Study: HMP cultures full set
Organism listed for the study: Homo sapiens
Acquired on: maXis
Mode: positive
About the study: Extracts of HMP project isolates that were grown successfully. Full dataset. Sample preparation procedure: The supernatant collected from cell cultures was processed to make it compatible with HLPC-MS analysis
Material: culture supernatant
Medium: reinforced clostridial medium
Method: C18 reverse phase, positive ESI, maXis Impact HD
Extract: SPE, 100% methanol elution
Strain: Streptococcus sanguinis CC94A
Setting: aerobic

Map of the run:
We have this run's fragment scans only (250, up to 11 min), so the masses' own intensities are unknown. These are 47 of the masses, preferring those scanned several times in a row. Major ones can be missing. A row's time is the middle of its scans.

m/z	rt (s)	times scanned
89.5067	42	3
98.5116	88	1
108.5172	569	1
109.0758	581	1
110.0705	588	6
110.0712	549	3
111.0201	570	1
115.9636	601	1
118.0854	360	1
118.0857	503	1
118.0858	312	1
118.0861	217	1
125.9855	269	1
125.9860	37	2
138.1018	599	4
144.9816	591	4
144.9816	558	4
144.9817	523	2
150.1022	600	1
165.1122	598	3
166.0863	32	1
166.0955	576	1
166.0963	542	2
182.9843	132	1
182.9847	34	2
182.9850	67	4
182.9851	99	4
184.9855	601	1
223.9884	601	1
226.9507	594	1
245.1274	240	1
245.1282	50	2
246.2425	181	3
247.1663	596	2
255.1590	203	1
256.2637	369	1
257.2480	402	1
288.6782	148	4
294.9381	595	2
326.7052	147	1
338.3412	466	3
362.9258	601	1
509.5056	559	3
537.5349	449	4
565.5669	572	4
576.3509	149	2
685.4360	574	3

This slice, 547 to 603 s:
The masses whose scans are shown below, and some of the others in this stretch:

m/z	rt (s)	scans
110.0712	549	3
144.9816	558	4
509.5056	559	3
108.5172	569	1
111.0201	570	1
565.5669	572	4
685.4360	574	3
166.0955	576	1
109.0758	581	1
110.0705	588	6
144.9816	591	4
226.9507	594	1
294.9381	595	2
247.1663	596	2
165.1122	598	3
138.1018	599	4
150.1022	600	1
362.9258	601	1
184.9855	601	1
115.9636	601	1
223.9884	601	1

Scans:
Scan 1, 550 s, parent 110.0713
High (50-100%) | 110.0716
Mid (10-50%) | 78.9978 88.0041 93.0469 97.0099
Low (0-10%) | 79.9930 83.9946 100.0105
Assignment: C5H8N3+; most likely C5H7N3 as [M+H]+. No structure assigned.

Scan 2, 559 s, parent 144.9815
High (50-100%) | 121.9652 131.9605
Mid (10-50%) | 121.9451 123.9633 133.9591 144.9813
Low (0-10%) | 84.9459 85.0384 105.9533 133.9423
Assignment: Reads as inorganic or metal-containing ion. Confidence 0.80.

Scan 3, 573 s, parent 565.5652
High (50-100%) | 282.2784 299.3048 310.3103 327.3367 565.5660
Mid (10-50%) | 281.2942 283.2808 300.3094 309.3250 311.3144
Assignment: [M+H]+ of C36H72N2O2; probably N-[2-(hexadecanoylamino)ethyl]octadecanamide, CCCCCCCCCCCCCCCCCC(=O)NCCNC(=O)CCCCCCCCCCCCCCC or a near isomer. Confidence 0.73. Likely class: Fatty Acyls.
Assigned peaks:
- 281.2942: C18H37N2+
- 282.2784: C18H36NO+
- 299.3048: C18H39N2O+
- 309.3250: C20H41N2+
- 310.3103: C20H40NO+
- 327.3367: C20H43N2O+
- 565.5660: C36H73N2O2+ (precursor)

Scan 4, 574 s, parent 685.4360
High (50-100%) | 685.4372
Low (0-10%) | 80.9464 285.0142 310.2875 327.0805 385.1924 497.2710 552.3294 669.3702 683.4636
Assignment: Best ion formula, uncertain: C42H63NaO4P+. This scan alone may not settle the call.

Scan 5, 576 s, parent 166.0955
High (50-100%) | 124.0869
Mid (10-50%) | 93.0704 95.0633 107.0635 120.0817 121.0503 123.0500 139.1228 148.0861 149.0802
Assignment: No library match. No formula scored well.

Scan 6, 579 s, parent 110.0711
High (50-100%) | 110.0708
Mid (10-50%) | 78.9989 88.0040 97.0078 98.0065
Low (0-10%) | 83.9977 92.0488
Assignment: C5H8N3+; most likely C5H7N3 as [M+H]+. No structure assigned.

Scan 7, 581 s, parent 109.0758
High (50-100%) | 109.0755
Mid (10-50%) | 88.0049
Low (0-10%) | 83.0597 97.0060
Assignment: Ion formula C6H9N2+; adduct and structure open. This scan alone may not settle the call.

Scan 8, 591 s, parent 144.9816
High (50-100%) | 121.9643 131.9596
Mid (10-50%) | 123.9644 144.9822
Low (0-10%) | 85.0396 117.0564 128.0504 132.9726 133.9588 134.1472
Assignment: Reads as inorganic or metal-containing ion. Confidence 0.80.

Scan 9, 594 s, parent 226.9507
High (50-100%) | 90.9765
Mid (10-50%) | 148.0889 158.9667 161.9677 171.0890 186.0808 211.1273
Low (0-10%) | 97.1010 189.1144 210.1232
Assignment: Reads as salt cluster ion. This scan alone may not settle the call. Confidence 0.95.

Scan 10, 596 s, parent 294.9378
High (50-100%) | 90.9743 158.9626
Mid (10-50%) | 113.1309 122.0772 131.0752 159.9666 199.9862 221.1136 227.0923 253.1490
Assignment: Best ion formula, uncertain: C6H8NaO6S3+. This ion alone may not settle the call. Some main peaks are unassigned, so the spectrum may be mixed.

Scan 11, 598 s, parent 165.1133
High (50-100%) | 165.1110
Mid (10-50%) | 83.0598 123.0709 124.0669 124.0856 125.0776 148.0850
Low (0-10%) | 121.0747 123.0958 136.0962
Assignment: Possibly a dimer of the ion at 83.0598. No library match. No formula scored well. By mass alone: 83.0598 C4H7N2+.

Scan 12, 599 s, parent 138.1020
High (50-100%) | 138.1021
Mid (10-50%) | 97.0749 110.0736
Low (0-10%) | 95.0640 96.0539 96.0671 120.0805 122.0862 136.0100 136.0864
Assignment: Best ion formula, uncertain: C7H12N3+.

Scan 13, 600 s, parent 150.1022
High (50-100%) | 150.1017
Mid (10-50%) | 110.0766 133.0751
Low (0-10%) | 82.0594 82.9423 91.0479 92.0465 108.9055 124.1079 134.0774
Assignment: Ion formula C8H12N3+; adduct and structure open. This scan alone may not settle the call.

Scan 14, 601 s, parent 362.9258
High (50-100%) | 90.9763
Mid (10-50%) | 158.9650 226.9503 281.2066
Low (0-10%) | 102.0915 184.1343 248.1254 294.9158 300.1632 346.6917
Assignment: Reads as salt cluster ion. Confidence 0.80.

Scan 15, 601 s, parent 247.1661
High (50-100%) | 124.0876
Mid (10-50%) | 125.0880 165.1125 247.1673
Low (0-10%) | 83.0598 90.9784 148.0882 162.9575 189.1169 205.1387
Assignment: Best ion formula, uncertain: C12H19N6+. Confidence 0.74.
Assigned peaks:
- 83.0598: C4H7N2+
- 124.0876: C6H10N3+
- 165.1125: C8H13N4+
- 247.1673: C12H19N6+ (precursor)

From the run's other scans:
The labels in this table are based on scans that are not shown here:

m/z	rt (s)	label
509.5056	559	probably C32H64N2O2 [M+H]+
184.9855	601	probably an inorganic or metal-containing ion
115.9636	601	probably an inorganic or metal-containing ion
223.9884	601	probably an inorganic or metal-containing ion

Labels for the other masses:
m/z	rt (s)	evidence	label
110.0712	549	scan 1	probably C5H7N3 [M+H]+
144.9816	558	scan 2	probably an inorganic or metal-containing ion
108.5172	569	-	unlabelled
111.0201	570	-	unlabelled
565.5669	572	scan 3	likely N-[2-(hexadecanoylamino)ethyl]octadecanamide or an isomer, C36H72N2O2 [M+H]+, usually a lab contaminant
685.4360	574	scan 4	tentatively C42H63NaO4P+
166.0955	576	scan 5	unlabelled
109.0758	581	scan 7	probably C6H9N2+
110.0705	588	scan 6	probably C5H7N3 [M+H]+
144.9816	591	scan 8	probably an inorganic or metal-containing ion
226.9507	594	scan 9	probably a salt cluster ion
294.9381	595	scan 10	tentatively C6H8NaO6S3+ (the spectrum may be mixed)
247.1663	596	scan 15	tentatively C12H19N6+
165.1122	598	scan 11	unlabelled
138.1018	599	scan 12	tentatively C7H12N3+
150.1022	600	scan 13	probably C8H12N3+
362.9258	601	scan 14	probably a salt cluster ion